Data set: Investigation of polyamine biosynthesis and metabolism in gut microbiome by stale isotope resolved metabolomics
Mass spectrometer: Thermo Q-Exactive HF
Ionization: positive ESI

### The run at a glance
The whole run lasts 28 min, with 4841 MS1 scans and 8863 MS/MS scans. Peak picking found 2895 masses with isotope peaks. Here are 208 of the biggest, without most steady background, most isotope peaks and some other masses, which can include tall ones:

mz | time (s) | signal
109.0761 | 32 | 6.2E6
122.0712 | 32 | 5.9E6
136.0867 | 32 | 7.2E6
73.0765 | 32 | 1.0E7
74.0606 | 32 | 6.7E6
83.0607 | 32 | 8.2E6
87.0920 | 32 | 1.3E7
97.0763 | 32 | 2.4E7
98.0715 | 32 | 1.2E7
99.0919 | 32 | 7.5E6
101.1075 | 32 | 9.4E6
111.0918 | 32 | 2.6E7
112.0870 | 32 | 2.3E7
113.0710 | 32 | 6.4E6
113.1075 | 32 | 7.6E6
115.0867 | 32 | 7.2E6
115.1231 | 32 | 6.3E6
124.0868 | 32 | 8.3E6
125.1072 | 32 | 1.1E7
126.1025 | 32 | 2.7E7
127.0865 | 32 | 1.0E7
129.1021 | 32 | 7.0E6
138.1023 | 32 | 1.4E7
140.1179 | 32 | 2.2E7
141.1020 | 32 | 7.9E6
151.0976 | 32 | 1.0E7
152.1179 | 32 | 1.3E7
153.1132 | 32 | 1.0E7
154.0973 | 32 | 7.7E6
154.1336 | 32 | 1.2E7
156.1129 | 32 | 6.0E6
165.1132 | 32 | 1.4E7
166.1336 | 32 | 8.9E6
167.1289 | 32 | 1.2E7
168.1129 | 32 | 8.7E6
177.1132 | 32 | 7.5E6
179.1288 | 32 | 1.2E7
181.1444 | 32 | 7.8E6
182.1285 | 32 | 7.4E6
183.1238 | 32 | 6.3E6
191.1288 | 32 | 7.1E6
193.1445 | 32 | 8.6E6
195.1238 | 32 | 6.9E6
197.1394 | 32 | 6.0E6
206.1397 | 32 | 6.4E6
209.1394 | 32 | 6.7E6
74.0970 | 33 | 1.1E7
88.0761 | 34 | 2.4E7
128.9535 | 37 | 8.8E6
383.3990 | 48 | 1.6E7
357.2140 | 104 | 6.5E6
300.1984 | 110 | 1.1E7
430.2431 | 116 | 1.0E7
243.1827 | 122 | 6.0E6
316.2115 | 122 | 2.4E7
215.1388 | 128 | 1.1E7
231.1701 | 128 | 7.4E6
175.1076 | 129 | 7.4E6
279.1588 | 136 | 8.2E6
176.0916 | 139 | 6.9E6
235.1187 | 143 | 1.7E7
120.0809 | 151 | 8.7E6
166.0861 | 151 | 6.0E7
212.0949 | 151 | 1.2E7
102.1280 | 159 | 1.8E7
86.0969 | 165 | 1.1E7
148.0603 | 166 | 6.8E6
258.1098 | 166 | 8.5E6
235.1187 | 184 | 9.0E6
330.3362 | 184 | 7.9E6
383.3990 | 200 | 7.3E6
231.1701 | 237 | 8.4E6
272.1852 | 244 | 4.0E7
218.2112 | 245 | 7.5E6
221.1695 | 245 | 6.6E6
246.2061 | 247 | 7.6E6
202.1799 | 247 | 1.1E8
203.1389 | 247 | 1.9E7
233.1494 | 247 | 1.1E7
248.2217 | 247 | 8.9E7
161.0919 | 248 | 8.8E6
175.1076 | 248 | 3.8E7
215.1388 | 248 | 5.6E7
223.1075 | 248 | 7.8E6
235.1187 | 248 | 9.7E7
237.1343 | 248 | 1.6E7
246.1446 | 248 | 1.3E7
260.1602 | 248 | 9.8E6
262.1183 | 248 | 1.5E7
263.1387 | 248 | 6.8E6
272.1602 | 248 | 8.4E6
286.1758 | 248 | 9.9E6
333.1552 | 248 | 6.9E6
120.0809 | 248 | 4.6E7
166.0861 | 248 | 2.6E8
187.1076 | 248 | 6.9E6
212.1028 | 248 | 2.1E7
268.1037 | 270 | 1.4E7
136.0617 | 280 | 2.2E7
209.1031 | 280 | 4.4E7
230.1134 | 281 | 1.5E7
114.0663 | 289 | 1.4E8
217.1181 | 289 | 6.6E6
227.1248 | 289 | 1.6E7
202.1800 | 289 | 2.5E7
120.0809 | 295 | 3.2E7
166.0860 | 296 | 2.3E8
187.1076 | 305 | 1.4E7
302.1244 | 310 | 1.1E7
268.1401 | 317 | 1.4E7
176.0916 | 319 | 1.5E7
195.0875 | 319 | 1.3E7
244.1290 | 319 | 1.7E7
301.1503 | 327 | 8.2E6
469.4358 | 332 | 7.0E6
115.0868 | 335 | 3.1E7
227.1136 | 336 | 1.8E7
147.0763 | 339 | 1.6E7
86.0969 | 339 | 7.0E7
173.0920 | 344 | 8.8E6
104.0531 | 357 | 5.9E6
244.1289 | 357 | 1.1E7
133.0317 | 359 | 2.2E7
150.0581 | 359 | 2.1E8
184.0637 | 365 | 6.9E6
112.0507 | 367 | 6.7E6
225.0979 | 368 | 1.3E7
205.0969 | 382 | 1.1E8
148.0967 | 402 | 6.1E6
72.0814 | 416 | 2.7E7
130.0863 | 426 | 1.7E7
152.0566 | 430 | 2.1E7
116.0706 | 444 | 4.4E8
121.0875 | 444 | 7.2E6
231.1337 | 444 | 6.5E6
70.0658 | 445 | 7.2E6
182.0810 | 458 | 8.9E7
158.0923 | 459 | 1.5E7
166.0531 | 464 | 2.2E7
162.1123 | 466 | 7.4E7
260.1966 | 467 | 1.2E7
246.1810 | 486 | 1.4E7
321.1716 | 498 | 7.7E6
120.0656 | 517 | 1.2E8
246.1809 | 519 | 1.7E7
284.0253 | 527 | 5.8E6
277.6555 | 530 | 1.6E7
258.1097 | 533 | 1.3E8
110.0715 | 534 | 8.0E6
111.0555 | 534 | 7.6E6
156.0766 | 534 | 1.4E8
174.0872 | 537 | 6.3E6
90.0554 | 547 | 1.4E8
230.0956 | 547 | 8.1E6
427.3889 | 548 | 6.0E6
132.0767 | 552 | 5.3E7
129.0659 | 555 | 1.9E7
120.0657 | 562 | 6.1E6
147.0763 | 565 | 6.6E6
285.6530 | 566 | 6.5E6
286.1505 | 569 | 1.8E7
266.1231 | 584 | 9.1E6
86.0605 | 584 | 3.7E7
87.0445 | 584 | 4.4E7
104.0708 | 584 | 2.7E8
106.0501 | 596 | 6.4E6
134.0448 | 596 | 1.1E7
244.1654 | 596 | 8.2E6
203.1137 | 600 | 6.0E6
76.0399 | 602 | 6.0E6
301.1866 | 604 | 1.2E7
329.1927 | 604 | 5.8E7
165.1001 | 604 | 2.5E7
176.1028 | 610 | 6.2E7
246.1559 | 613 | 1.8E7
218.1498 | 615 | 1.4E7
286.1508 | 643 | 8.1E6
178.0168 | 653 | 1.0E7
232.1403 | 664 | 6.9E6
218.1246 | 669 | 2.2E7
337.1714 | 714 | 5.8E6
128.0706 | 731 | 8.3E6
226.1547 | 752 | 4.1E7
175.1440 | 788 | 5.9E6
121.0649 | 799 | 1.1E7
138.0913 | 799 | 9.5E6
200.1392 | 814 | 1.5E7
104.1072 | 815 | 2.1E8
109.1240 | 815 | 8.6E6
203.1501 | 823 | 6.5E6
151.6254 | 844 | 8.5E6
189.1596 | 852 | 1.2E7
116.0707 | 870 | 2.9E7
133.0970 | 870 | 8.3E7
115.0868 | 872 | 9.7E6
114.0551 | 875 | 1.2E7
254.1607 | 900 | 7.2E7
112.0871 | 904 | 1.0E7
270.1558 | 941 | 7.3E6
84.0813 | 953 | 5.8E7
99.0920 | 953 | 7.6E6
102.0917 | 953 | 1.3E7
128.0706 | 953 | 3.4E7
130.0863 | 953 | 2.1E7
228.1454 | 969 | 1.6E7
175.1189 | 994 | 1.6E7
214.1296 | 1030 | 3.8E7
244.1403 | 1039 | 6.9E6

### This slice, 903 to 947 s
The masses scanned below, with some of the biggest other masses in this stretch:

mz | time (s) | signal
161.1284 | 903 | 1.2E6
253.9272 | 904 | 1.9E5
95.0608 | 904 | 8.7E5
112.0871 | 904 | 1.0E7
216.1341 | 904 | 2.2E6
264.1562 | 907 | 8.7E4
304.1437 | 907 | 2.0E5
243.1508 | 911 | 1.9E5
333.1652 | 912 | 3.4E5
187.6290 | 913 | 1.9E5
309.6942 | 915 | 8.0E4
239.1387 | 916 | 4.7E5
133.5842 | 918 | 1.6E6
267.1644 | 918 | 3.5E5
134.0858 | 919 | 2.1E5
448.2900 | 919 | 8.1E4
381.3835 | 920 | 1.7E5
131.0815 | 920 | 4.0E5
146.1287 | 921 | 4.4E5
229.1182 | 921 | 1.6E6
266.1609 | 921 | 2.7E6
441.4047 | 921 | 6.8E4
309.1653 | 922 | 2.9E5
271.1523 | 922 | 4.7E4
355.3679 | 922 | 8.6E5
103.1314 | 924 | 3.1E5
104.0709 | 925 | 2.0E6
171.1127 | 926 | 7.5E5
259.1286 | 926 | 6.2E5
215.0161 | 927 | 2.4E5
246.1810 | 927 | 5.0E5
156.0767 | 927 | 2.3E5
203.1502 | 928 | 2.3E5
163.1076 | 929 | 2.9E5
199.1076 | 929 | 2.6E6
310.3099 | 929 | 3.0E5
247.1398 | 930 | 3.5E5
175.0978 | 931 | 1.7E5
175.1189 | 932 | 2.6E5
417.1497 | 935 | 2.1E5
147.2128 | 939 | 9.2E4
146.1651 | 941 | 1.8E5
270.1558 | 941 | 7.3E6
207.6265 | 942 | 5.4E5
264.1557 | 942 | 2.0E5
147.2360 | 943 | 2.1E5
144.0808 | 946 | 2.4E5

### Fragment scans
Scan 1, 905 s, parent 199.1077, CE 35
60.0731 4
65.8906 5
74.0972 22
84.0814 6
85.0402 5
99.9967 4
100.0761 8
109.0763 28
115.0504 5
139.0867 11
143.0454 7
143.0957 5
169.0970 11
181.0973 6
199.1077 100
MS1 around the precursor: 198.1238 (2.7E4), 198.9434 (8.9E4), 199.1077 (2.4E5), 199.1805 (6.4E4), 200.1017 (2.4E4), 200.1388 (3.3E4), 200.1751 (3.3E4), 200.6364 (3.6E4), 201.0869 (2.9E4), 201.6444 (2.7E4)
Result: Ion formula C9H15N2O3+; adduct and structure open.
Peak formulas, by exact mass:
  m/z 74.0972 C4H12N+ loss of C5H3NO3
  m/z 84.0814 C5H10N+ loss of C4H5NO3
  m/z 85.0402 C3H5N2O+ loss of C6H10O2
  m/z 100.0761 C5H10NO+ loss of C4H5NO2
  m/z 109.0763 C6H9N2+ loss of C3H6O3
  m/z 115.0504 C4H7N2O2+ loss of C5H8O
  m/z 139.0867 C7H11N2O+ loss of C2H4O2
  m/z 143.0454 C5H7N2O3+ loss of C4H8
  m/z 169.0970 C8H13N2O2+ loss of CH2O
  m/z 181.0973 C9H13N2O2+ loss of H2O
  m/z 199.1077 C9H15N2O3+ (precursor)

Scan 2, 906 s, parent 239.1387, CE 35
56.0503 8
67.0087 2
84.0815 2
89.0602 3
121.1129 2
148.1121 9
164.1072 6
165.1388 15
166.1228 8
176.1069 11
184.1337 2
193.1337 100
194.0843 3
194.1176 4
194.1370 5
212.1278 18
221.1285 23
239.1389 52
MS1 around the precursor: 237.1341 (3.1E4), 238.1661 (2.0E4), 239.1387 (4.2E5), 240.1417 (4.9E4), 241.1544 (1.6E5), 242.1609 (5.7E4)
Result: Ion formula C12H19N2O3+; adduct and structure open. Class: Carboxylic acids and derivatives.
Peak formulas, by exact mass:
  m/z 56.0503 C3H6N+ loss of C9H13NO3
  m/z 148.1121 C10H14N+ loss of C2H5NO3
  m/z 164.1072 C10H14NO+ loss of C2H5NO2
  m/z 165.1388 C10H17N2+ loss of C2H2O3
  m/z 166.1228 C10H16NO+ loss of C2H3NO2
  m/z 176.1069 C11H14NO+ loss of CH5NO2
  m/z 193.1337 C11H17N2O+ loss of CH2O2
  m/z 194.1176 C11H16NO2+ loss of CH3NO
  m/z 212.1278 C11H18NO3+ loss of HCN
  m/z 221.1285 C12H17N2O2+ loss of H2O
  m/z 239.1389 C12H19N2O3+ (precursor)

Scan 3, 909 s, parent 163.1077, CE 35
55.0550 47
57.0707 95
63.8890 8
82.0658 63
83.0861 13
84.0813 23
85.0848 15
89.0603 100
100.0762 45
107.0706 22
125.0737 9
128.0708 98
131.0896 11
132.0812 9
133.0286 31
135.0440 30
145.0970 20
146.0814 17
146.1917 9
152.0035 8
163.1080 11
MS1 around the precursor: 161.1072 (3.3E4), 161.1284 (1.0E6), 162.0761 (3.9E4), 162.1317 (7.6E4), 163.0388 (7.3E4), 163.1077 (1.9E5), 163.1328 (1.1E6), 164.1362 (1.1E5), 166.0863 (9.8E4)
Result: Ion C6H15N2O3+, likely [M+H]+ of C6H14N2O3; structure open. Class: Carboxylic acids and derivatives.
Possible structures for C6H14N2O3 [M+H]+ (probability):
  5-hydroxylysine, NCC(O)CCC(N)C(=O)O 0.43
  2,6-diamino-6-hydroxyhexanoic acid, NC(O)CCCC(N)C(=O)O 0.13
  4-hydroxylysine, NCCC(O)CC(N)C(=O)O 0.05
  something else 0.39
Peak formulas, by exact mass:
  m/z 55.0550 C4H7+ loss of C2H8N2O3
  m/z 57.0707 C4H9+ loss of C2H6N2O3
  m/z 82.0658 C5H8N+
  m/z 84.0813 C5H10N+ loss of CH5NO3
  m/z 89.0603 C4H9O2+ loss of C2H6N2O
  m/z 100.0762 C5H10NO+ loss of CH5NO2
  m/z 107.0706 C4H11O3+ loss of C2H4N2
  m/z 128.0708 C6H10NO2+ loss of H2O + NH3
  m/z 145.0970 C6H13N2O2+ loss of H2O
  m/z 146.0814 C6H12NO3+ loss of NH3
  m/z 163.1080 C6H15N2O3+ (precursor)

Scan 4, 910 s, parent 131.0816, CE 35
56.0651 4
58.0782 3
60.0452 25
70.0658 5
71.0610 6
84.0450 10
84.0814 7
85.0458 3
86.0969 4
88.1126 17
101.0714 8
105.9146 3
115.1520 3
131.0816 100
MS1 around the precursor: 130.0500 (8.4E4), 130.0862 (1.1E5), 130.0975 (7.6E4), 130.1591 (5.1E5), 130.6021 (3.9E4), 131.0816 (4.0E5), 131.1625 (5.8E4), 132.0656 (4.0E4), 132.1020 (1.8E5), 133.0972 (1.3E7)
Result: Ion formula C5H11N2O2+; adduct and structure open.
Peak formulas, by exact mass:
  m/z 60.0452 C2H6NO+ loss of C3H5NO
  m/z 70.0658 C4H8N+ loss of CH3NO2
  m/z 71.0610 C3H7N2+ loss of C2H4O2
  m/z 84.0450 C4H6NO+ loss of CH5NO
  m/z 101.0714 C4H9N2O+ loss of CH2O
  m/z 131.0816 C5H11N2O2+ (precursor)

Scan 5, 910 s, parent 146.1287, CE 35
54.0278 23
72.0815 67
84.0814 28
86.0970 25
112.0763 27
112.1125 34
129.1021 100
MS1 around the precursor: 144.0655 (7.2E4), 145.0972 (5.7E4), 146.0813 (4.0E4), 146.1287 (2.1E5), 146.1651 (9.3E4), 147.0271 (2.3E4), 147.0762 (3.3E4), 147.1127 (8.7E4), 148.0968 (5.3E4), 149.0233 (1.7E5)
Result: Ion C6H16N3O+, likely [M+H]+ of C6H15N3O; structure open.
Possible structures for C6H15N3O [M+H]+ (probability):
  2-amino-N-(4-aminobutyl)acetamide, NCCCCNC(=O)CN 0.34
  2-(4-aminobutylamino)acetamide, NCCCCNCC(N)=O 0.10
  Lysinamide, NCCCCC(N)C(N)=O 0.09
  5-aminopentylurea, NCCCCCNC(N)=O (in silico) 0.07
  something else 0.40
Peak formulas, by exact mass:
  m/z 72.0815 C4H10N+ loss of C2H6N2O
  m/z 84.0814 C5H10N+ loss of CH6N2O
  m/z 86.0970 C5H12N+ loss of CH4N2O
  m/z 129.1021 C6H13N2O+ loss of NH3

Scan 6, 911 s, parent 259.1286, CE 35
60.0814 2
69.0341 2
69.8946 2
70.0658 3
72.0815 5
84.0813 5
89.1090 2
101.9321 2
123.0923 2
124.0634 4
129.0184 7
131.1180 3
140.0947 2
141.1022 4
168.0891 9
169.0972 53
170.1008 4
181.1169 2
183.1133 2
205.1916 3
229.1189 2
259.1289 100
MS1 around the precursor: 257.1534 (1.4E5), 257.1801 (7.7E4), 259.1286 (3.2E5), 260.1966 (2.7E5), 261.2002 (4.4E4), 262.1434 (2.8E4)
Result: Ion formula C11H19N2O5+; adduct and structure open.
Peak formulas, by exact mass:
  m/z 70.0658 C4H8N+ loss of C7H11NO5
  m/z 72.0815 C4H10N+ loss of C7H9NO5
  m/z 84.0813 C5H10N+ loss of C6H9NO5
  m/z 123.0923 C7H11N2+ loss of C4H8O5
  m/z 129.0184 C5H5O4+ loss of C6H14N2O
  m/z 131.1180 C6H15N2O+ loss of C5H4O4
  m/z 141.1022 C7H13N2O+ loss of C4H6O4
  m/z 168.0891 C8H12N2O2+•
  m/z 169.0972 C8H13N2O2+ loss of C3H6O3
  m/z 229.1189 C10H17N2O4+ loss of CH2O
  m/z 259.1289 C11H19N2O5+ (precursor)

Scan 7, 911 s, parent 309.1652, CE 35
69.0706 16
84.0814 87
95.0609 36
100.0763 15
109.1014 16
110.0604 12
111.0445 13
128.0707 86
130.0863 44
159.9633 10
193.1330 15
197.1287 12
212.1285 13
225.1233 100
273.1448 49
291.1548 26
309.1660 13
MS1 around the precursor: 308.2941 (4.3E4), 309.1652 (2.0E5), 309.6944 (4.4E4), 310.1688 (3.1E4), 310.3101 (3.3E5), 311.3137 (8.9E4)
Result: Formula C12H24N2O7, ion [M+H]+. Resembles fructosyl-lysine (NC(CCCCNCC(=O)C(O)C(O)C(O)CO)C(=O)O) but not peak for peak; possibly an isomer. Compound class: Organic acids and derivatives / Carboxylic acids and derivatives.
Peak formulas, by exact mass:
  m/z 84.0814 C5H10N+
  m/z 110.0604 C6H8NO+
  m/z 111.0445 C6H7O2+
  m/z 128.0707 C6H10NO2+ loss of C6H15NO5
  m/z 130.0863 C6H12NO2+ loss of C6H13NO5
  m/z 193.1330 C11H17N2O+
  m/z 212.1285 C11H18NO3+
  m/z 225.1233 C11H17N2O3+
  m/z 273.1448 C12H21N2O5+ loss of 2 H2O
  m/z 291.1548 C12H23N2O6+ loss of H2O
  m/z 309.1660 C12H25N2O7+ (precursor)

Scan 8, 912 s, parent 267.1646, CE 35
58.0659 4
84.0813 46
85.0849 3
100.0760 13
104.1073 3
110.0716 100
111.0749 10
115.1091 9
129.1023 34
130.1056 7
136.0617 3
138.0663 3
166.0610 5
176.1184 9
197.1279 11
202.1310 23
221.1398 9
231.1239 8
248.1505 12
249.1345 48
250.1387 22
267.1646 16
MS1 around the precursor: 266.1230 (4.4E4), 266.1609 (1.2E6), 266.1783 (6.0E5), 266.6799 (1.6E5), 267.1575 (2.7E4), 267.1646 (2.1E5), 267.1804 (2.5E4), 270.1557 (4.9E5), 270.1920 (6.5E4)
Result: Best ion formula, uncertain: C12H20N5O2+. Class: Carboxylic acids and derivatives. What was isolated is the M+1 isotope of that ion. The spectrum may be mixed.

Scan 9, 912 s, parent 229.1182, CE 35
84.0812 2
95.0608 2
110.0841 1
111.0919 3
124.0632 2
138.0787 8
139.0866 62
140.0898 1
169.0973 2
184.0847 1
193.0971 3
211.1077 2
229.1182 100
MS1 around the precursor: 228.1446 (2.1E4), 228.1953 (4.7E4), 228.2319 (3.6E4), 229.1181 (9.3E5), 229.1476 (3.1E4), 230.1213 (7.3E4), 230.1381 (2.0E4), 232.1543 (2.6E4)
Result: Ion formula C10H17N2O4+; adduct and structure open.
Peak formulas, by exact mass:
  m/z 111.0919 C6H11N2+ loss of C4H6O4
  m/z 138.0787 C7H10N2O+•
  m/z 139.0866 C7H11N2O+ loss of C3H6O3
  m/z 193.0971 C10H13N2O2+ loss of 2 H2O
  m/z 229.1182 C10H17N2O4+ (precursor)

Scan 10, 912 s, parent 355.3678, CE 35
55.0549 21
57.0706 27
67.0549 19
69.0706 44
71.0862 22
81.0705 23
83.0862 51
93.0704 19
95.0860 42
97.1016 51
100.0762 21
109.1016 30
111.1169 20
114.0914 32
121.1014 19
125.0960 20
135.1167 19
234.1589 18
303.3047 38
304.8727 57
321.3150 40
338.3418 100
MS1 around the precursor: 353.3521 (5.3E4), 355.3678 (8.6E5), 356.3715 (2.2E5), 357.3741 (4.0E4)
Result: Ion formula C22H47N2O+; adduct and structure open.
Peak formulas, by exact mass:
  m/z 55.0549 C4H7+
  m/z 57.0706 C4H9+
  m/z 67.0549 C5H7+
  m/z 69.0706 C5H9+
  m/z 71.0862 C5H11+
  m/z 81.0705 C6H9+
  m/z 83.0862 C6H11+
  m/z 93.0704 C7H9+
  m/z 95.0860 C7H11+
  m/z 97.1016 C7H13+
  m/z 100.0762 C5H10NO+
  m/z 109.1016 C8H13+
  m/z 111.1169 C8H15+
  m/z 114.0914 C6H12NO+
  m/z 121.1014 C9H13+
  m/z 125.0960 C8H13O+
  m/z 135.1167 C10H15+
  m/z 338.3418 C22H44NO+ loss of NH3

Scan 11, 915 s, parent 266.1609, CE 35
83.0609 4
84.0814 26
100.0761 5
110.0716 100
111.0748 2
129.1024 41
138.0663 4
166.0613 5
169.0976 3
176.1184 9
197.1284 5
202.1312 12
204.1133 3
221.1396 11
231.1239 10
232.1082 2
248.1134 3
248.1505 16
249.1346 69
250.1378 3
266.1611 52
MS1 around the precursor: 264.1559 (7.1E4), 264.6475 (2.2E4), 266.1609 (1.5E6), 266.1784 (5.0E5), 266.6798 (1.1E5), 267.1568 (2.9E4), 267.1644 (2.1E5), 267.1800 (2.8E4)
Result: Ion C12H20N5O2+, likely [M+H]+ of C12H19N5O2; structure open. Class: Carboxylic acids and derivatives.
Possible structures for C12H19N5O2 [M+H]+ (probability):
  NCCCCC1NC(=O)C(Cc2cnc[nH]2)NC1=O (in silico) 0.15
  something else 0.85
Peak formulas, by exact mass:
  m/z 84.0814 C5H10N+ loss of C7H10N4O2
  m/z 100.0761 C5H10NO+ loss of C7H10N4O
  m/z 110.0716 C5H8N3+ loss of C7H12N2O2
  m/z 129.1024 C6H13N2O+ loss of C6H7N3O
  m/z 166.0613 C7H8N3O2+ loss of C5H12N2
  m/z 176.1184 C10H14N3+ loss of C2H6N2O2
  m/z 197.1284 C10H17N2O2+ loss of C2H3N3
  m/z 202.1312 C7H16N5O2+ loss of C5H4
  m/z 231.1239 C12H15N4O+ loss of H2O + NH3
  m/z 248.1505 C12H18N5O+ loss of H2O
  m/z 249.1346 C12H17N4O2+ loss of NH3
  m/z 266.1611 C12H20N5O2+ (precursor)

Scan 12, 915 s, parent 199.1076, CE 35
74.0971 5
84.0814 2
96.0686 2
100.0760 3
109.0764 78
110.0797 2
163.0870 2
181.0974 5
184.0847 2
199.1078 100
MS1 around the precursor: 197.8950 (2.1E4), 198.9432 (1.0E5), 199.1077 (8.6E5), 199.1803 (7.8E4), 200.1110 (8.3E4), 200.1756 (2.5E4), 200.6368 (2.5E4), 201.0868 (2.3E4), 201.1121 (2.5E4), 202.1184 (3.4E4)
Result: Ion formula C9H15N2O3+; adduct and structure open.
Peak formulas, by exact mass:
  m/z 74.0971 C4H12N+ loss of C5H3NO3
  m/z 109.0764 C6H9N2+ loss of C3H6O3
  m/z 181.0974 C9H13N2O2+ loss of H2O
  m/z 199.1078 C9H15N2O3+ (precursor)

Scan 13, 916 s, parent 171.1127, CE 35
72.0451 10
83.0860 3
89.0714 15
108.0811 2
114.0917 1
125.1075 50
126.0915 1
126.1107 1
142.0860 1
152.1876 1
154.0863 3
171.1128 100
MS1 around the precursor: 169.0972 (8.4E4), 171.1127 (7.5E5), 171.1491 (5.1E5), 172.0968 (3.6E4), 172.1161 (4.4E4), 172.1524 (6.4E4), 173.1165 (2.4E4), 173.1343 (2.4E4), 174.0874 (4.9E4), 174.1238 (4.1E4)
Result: Ion formula C8H15N2O2+; adduct and structure open.
Peak formulas, by exact mass:
  m/z 72.0451 C3H6NO+ loss of C5H9NO
  m/z 83.0860 C6H11+ loss of C2H4N2O2
  m/z 89.0714 C3H9N2O+ loss of C5H6O
  m/z 125.1075 C7H13N2+ loss of CH2O2
  m/z 154.0863 C8H12NO2+ loss of NH3
  m/z 171.1128 C8H15N2O2+ (precursor)

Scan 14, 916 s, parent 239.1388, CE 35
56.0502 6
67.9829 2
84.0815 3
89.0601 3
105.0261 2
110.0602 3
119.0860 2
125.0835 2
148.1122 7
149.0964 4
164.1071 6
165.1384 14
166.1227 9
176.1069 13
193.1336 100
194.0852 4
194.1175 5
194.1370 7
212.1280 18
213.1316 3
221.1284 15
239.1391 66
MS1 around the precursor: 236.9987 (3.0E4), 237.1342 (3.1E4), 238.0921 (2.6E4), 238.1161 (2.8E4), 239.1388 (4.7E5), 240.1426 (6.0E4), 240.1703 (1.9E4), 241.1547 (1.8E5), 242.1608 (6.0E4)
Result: Ion formula C12H19N2O3+; adduct and structure open. Class: Carboxylic acids and derivatives.
Peak formulas, by exact mass:
  m/z 56.0502 C3H6N+ loss of C9H13NO3
  m/z 148.1122 C10H14N+ loss of C2H5NO3
  m/z 164.1071 C10H14NO+ loss of C2H5NO2
  m/z 165.1384 C10H17N2+ loss of C2H2O3
  m/z 166.1227 C10H16NO+ loss of C2H3NO2
  m/z 176.1069 C11H14NO+ loss of CH5NO2
  m/z 193.1336 C11H17N2O+ loss of CH2O2
  m/z 194.1175 C11H16NO2+ loss of CH3NO
  m/z 212.1280 C11H18NO3+ loss of HCN
  m/z 221.1284 C12H17N2O2+ loss of H2O
  m/z 239.1391 C12H19N2O3+ (precursor)

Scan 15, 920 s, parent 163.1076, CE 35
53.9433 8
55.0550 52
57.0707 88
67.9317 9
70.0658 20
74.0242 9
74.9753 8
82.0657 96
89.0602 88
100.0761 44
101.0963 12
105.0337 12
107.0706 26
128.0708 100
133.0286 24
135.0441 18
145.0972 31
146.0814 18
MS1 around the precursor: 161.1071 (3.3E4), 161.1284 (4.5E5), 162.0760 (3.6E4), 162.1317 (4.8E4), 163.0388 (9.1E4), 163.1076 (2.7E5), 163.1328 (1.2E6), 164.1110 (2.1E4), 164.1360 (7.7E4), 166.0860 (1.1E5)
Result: Ion C6H15N2O3+, likely [M+H]+ of C6H14N2O3; structure open. Class: Carboxylic acids and derivatives.
Possible structures for C6H14N2O3 [M+H]+ (probability):
  5-hydroxylysine, NCC(O)CCC(N)C(=O)O 0.44
  2,6-diamino-6-hydroxyhexanoic acid, NC(O)CCCC(N)C(=O)O 0.13
  4-hydroxylysine, NCCC(O)CC(N)C(=O)O 0.05
  something else 0.38
Peak formulas, by exact mass:
  m/z 55.0550 C4H7+ loss of C2H8N2O3
  m/z 57.0707 C4H9+ loss of C2H6N2O3
  m/z 70.0658 C4H8N+ loss of C2H7NO3
  m/z 74.0242 C2H4NO2+ loss of C4H11NO
  m/z 82.0657 C5H8N+
  m/z 89.0602 C4H9O2+ loss of C2H6N2O
  m/z 100.0761 C5H10NO+ loss of CH5NO2
  m/z 107.0706 C4H11O3+ loss of C2H4N2
  m/z 128.0708 C6H10NO2+ loss of H2O + NH3
  m/z 145.0972 C6H13N2O2+ loss of H2O
  m/z 146.0814 C6H12NO3+ loss of NH3

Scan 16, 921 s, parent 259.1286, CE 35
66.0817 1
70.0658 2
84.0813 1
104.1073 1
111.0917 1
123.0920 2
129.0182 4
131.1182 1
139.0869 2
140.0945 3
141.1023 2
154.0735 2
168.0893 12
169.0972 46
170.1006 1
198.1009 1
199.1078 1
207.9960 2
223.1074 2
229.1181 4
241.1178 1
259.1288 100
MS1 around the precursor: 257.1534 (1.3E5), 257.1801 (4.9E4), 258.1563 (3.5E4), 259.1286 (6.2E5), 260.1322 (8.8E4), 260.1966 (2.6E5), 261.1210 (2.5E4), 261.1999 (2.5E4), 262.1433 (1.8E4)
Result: Ion formula C11H19N2O5+; adduct and structure open.
Peak formulas, by exact mass:
  m/z 123.0920 C7H11N2+ loss of C4H8O5
  m/z 129.0182 C5H5O4+ loss of C6H14N2O
  m/z 139.0869 C7H11N2O+ loss of C4H8O4
  m/z 141.1023 C7H13N2O+ loss of C4H6O4
  m/z 168.0893 C8H12N2O2+•
  m/z 169.0972 C8H13N2O2+ loss of C3H6O3
  m/z 223.1074 C11H15N2O3+ loss of 2 H2O
  m/z 229.1181 C10H17N2O4+ loss of CH2O
  m/z 259.1288 C11H19N2O5+ (precursor)

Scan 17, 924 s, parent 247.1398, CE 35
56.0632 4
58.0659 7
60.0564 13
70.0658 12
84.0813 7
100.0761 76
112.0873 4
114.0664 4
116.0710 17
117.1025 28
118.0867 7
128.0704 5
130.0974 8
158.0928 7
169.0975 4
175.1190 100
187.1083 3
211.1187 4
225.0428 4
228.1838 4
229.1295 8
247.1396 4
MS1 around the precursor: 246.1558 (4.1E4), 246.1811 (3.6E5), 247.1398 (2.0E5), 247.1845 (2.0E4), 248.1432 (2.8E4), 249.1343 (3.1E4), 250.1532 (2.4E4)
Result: Ion C9H19N4O4+, likely [M+H]+ of C9H18N4O4; structure open. Class: Carboxylic acids and derivatives.
Peak formulas, by exact mass:
  m/z 58.0659 C3H8N+ loss of C6H11N3O4
  m/z 70.0658 C4H8N+ loss of C5H11N3O4
  m/z 84.0813 C5H10N+ loss of C4H9N3O4
  m/z 100.0761 C5H10NO+ loss of C4H9N3O3
  m/z 114.0664 C4H8N3O+ loss of C5H11NO3
  m/z 116.0710 C5H10NO2+ loss of C4H9N3O2
  m/z 117.1025 C5H13N2O+ loss of C4H6N2O3
  m/z 118.0867 C5H12NO2+ loss of C4H7N3O2
  m/z 128.0704 C6H10NO2+ loss of C3H9N3O2
  m/z 130.0974 C5H12N3O+ loss of C4H7NO3
  m/z 158.0928 C6H12N3O2+ loss of C3H7NO2
  m/z 169.0975 C8H13N2O2+ loss of CH6N2O2
  m/z 175.1190 C6H15N4O2+ loss of C3H4O2
  m/z 229.1295 C9H17N4O3+ loss of H2O
  m/z 247.1396 C9H19N4O4+ (precursor)

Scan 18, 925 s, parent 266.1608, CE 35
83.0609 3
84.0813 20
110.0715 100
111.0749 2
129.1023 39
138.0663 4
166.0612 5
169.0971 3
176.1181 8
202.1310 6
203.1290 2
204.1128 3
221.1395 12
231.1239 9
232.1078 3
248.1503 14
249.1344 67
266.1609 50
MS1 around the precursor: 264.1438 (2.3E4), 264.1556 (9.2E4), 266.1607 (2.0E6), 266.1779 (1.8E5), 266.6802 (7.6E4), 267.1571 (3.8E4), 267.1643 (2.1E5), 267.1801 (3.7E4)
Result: Ion C12H20N5O2+, likely [M+H]+ of C12H19N5O2; structure open. Class: Carboxylic acids and derivatives.
Possible structures for C12H19N5O2 [M+H]+ (probability):
  NCCCCC1NC(=O)C(Cc2cnc[nH]2)NC1=O (in silico) 0.15
  something else 0.85
Peak formulas, by exact mass:
  m/z 84.0813 C5H10N+ loss of C7H10N4O2
  m/z 110.0715 C5H8N3+ loss of C7H12N2O2
  m/z 129.1023 C6H13N2O+ loss of C6H7N3O
  m/z 166.0612 C7H8N3O2+ loss of C5H12N2
  m/z 176.1181 C10H14N3+ loss of C2H6N2O2
  m/z 202.1310 C7H16N5O2+ loss of C5H4
  m/z 231.1239 C12H15N4O+ loss of H2O + NH3
  m/z 248.1503 C12H18N5O+ loss of H2O
  m/z 249.1344 C12H17N4O2+ loss of NH3
  m/z 266.1609 C12H20N5O2+ (precursor)

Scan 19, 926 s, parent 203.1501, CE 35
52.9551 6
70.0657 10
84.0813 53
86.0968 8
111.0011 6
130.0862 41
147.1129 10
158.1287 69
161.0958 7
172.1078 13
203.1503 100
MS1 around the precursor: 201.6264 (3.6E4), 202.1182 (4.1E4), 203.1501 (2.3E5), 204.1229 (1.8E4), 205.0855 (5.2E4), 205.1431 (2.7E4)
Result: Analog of Homoarginine (NC(N)=NCCCCC(N)C(=O)O); mass difference +14.0157, +CH2. Likely C8H18N4O2, observed as [M+H]+. The link is tentative.
Peak formulas, by exact mass:
  m/z 70.0657 C4H8N+ loss of C4H11N3O2
  m/z 84.0813 C5H10N+ loss of C3H9N3O2
  m/z 86.0968 C5H12N+ loss of C3H7N3O2
  m/z 130.0862 C6H12NO2+ loss of C2H7N3
  m/z 147.1129 C6H15N2O2+ loss of C2H4N2
  m/z 158.1287 C7H16N3O+ loss of CH3NO
  m/z 172.1078 C7H14N3O2+ loss of CH5N
  m/z 203.1503 C8H19N4O2+ (precursor)

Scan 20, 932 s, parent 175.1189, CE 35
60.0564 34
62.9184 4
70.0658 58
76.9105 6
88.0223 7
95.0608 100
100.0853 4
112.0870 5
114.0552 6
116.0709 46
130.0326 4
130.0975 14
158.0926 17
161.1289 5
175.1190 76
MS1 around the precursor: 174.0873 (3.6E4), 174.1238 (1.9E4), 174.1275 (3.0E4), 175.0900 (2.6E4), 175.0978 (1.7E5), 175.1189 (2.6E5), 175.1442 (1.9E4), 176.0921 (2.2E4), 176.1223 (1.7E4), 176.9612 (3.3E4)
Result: Ion formula C6H15N4O2+; adduct and structure open. Class: Carboxylic acids and derivatives.
Peak formulas, by exact mass:
  m/z 70.0658 C4H8N+ loss of C2H7N3O2
  m/z 95.0608 C5H7N2+
  m/z 112.0870 C5H10N3+ loss of CH5NO2
  m/z 114.0552 C5H8NO2+ loss of CH7N3
  m/z 116.0709 C5H10NO2+ loss of CH5N3
  m/z 130.0975 C5H12N3O+ loss of CH3NO
  m/z 158.0926 C6H12N3O2+ loss of NH3
  m/z 175.1190 C6H15N4O2+ (precursor)

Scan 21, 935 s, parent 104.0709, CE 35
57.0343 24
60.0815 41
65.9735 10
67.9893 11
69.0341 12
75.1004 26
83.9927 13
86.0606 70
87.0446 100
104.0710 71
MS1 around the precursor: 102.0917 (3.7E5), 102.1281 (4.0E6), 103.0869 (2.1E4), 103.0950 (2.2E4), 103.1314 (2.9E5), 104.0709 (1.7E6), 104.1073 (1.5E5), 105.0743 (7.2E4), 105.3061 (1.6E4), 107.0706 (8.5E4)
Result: Ion C4H10NO2+, likely [M+H]+ of C4H9NO2; structure open.
Possible structures for C4H9NO2 [M+H]+ (probability):
  gamma-Aminobutyric acid, NCCCC(=O)O 0.34
  something else 0.66
Peak formulas, by exact mass:
  m/z 57.0343 C3H5O+ loss of CH5NO
  m/z 60.0815 C3H10N+ loss of CO2
  m/z 69.0341 C4H5O+ loss of H2O + NH3
  m/z 86.0606 C4H8NO+ loss of H2O
  m/z 87.0446 C4H7O2+ loss of NH3
  m/z 104.0710 C4H10NO2+ (precursor)

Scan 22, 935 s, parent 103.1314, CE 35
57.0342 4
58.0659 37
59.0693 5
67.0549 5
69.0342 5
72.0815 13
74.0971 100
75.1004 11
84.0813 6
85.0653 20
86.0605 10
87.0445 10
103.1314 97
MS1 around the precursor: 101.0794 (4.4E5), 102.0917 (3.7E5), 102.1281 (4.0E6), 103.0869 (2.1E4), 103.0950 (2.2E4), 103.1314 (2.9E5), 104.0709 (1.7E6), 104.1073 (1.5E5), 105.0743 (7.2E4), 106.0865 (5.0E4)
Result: [M+H]+ of C6H15N; best candidate, uncertain: Triethylamine, CCN(CC)CC. Class: Organonitrogen compounds. What was isolated is the M+1 isotope of that ion.

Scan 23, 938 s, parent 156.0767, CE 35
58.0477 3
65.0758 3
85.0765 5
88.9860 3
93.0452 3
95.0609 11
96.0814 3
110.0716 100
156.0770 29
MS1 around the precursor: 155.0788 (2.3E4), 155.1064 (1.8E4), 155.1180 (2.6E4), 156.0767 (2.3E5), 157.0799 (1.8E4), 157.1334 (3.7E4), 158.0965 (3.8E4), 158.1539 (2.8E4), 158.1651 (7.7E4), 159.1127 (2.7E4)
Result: Tentatively histidine, NC(Cc1c[nH]cn1)C(=O)O or a related isomer (C6H9N3O2, [M+H]+). Class: Carboxylic acids and derivatives.
Possible structures for C6H9N3O2 [M+H]+ (probability):
  histidine, NC(Cc1c[nH]cn1)C(=O)O 0.45
  something else 0.55
Peak formulas, by exact mass:
  m/z 85.0765 C4H9N2+ loss of C2HNO2
  m/z 95.0609 C5H7N2+ loss of CH3NO2
  m/z 110.0716 C5H8N3+ loss of CH2O2
  m/z 156.0770 C6H10N3O2+ (precursor)

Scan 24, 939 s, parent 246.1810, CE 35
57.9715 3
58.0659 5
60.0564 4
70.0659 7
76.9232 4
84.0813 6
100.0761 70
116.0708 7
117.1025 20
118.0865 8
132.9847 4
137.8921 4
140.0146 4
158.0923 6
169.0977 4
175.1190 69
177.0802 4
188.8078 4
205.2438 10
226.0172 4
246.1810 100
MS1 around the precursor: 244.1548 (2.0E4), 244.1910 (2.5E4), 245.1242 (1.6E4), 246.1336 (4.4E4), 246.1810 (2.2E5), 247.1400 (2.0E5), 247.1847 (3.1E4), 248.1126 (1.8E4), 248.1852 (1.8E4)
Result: Ion C11H24N3O3+, likely [M+H]+ of C11H23N3O3; structure open.
Peak formulas, by exact mass:
  m/z 58.0659 C3H8N+ loss of C8H16N2O3
  m/z 70.0659 C4H8N+ loss of C7H16N2O3
  m/z 84.0813 C5H10N+ loss of C6H14N2O3
  m/z 100.0761 C5H10NO+ loss of C6H14N2O2
  m/z 116.0708 C5H10NO2+ loss of C6H14N2O
  m/z 117.1025 C5H13N2O+ loss of C6H11NO2
  m/z 118.0865 C5H12NO2+ loss of C6H12N2O
  m/z 158.0923 C6H12N3O2+ loss of C5H12O
  m/z 169.0977 C8H13N2O2+
  m/z 246.1810 C11H24N3O3+ (precursor)

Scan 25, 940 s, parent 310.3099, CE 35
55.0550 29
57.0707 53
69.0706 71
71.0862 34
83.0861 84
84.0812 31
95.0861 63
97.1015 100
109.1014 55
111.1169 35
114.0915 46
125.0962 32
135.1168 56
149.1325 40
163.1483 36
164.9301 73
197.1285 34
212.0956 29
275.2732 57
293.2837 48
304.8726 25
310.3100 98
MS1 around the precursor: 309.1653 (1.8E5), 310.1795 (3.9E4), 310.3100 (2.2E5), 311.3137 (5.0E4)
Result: Ion C20H40NO+, likely [M+H]+ of C20H39NO; structure open.
Peak formulas, by exact mass:
  m/z 55.0550 C4H7+
  m/z 57.0707 C4H9+
  m/z 69.0706 C5H9+
  m/z 71.0862 C5H11+
  m/z 83.0861 C6H11+
  m/z 84.0812 C5H10N+
  m/z 95.0861 C7H11+
  m/z 97.1015 C7H13+
  m/z 109.1014 C8H13+
  m/z 111.1169 C8H15+ loss of C12H25NO
  m/z 114.0915 C6H12NO+ loss of C14H28
  m/z 125.0962 C8H13O+ loss of C12H27N
  m/z 135.1168 C10H15+
  m/z 149.1325 C11H17+
  m/z 163.1483 C12H19+
  m/z 275.2732 C20H35+ loss of H2O + NH3
  m/z 293.2837 C20H37O+ loss of NH3
  m/z 310.3100 C20H40NO+ (precursor)

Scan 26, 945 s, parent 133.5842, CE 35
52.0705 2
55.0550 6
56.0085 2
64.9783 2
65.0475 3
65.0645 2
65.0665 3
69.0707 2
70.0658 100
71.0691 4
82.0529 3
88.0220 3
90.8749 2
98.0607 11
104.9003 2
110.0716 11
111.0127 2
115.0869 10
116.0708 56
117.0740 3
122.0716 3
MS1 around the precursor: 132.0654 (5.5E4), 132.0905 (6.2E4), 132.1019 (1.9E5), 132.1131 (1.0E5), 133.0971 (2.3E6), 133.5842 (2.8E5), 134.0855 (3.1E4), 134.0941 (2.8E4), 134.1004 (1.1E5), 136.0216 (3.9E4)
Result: No confident formula. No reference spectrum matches. The spectrum may be mixed.

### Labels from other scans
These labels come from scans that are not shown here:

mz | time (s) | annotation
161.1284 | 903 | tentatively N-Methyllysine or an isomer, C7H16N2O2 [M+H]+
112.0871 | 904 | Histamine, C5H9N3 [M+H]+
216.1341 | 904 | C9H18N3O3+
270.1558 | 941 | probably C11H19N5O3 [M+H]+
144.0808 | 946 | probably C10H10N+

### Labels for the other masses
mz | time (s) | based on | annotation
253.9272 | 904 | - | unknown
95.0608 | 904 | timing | probably [M+H-NH3]+ of the molecule that gives 112.0871 (Histamine)
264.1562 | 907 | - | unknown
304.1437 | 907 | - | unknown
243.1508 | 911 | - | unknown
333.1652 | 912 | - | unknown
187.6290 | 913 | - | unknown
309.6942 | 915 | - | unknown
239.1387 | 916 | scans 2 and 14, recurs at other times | C12H19N2O3+ (perhaps background, or a peak's tail)
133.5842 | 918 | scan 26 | unknown
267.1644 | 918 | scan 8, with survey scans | probably an isotope peak of 266.1609
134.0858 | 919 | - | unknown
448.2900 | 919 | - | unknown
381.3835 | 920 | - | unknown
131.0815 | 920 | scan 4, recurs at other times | C5H11N2O2+ (perhaps background, or a peak's tail)
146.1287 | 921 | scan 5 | probably C6H15N3O [M+H]+
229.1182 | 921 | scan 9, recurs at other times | C10H17N2O4+ (perhaps background, or a peak's tail)
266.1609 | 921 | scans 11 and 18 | probably C12H19N5O2 [M+H]+
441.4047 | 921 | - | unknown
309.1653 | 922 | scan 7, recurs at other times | tentatively fructosyl-lysine or an isomer, C12H24N2O7 [M+H]+ (perhaps background, or a peak's tail)
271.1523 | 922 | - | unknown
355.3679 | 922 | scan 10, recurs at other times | C22H47N2O+ (perhaps background, or a peak's tail)
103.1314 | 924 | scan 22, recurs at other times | perhaps an isotope peak of C6H16N+ (perhaps background, or a peak's tail)
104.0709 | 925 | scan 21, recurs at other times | probably C4H9NO2 [M+H]+ (perhaps background, or a peak's tail)
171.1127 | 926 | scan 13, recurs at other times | C8H15N2O2+ (perhaps background, or a peak's tail)
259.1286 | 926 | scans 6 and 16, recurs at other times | C11H19N2O5+ (perhaps background, or a peak's tail)
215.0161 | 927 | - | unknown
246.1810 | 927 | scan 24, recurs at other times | probably C11H23N3O3 [M+H]+ (perhaps background, or a peak's tail)
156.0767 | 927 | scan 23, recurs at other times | tentatively histidine or an isomer, C6H9N3O2 [M+H]+ (perhaps background, or a peak's tail)
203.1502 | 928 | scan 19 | probably C8H18N4O2 [M+H]+
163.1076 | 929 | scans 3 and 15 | probably C6H14N2O3 [M+H]+
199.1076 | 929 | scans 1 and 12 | C9H15N2O3+
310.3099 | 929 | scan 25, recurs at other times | probably C20H39NO [M+H]+ (perhaps background, or a peak's tail)
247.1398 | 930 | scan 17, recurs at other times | probably C9H18N4O4 [M+H]+ (perhaps background, or a peak's tail)
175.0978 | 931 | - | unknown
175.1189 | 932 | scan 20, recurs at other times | C6H15N4O2+ (perhaps background, or a peak's tail)
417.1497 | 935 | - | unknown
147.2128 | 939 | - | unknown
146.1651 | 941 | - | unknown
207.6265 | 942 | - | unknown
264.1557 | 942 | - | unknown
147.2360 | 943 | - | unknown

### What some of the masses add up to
- At 904 s, 2 masses probably come from one molecule, Histamine (C5H9N3): 112.0871 [M+H]+ and 95.0608 [M+H-NH3]+.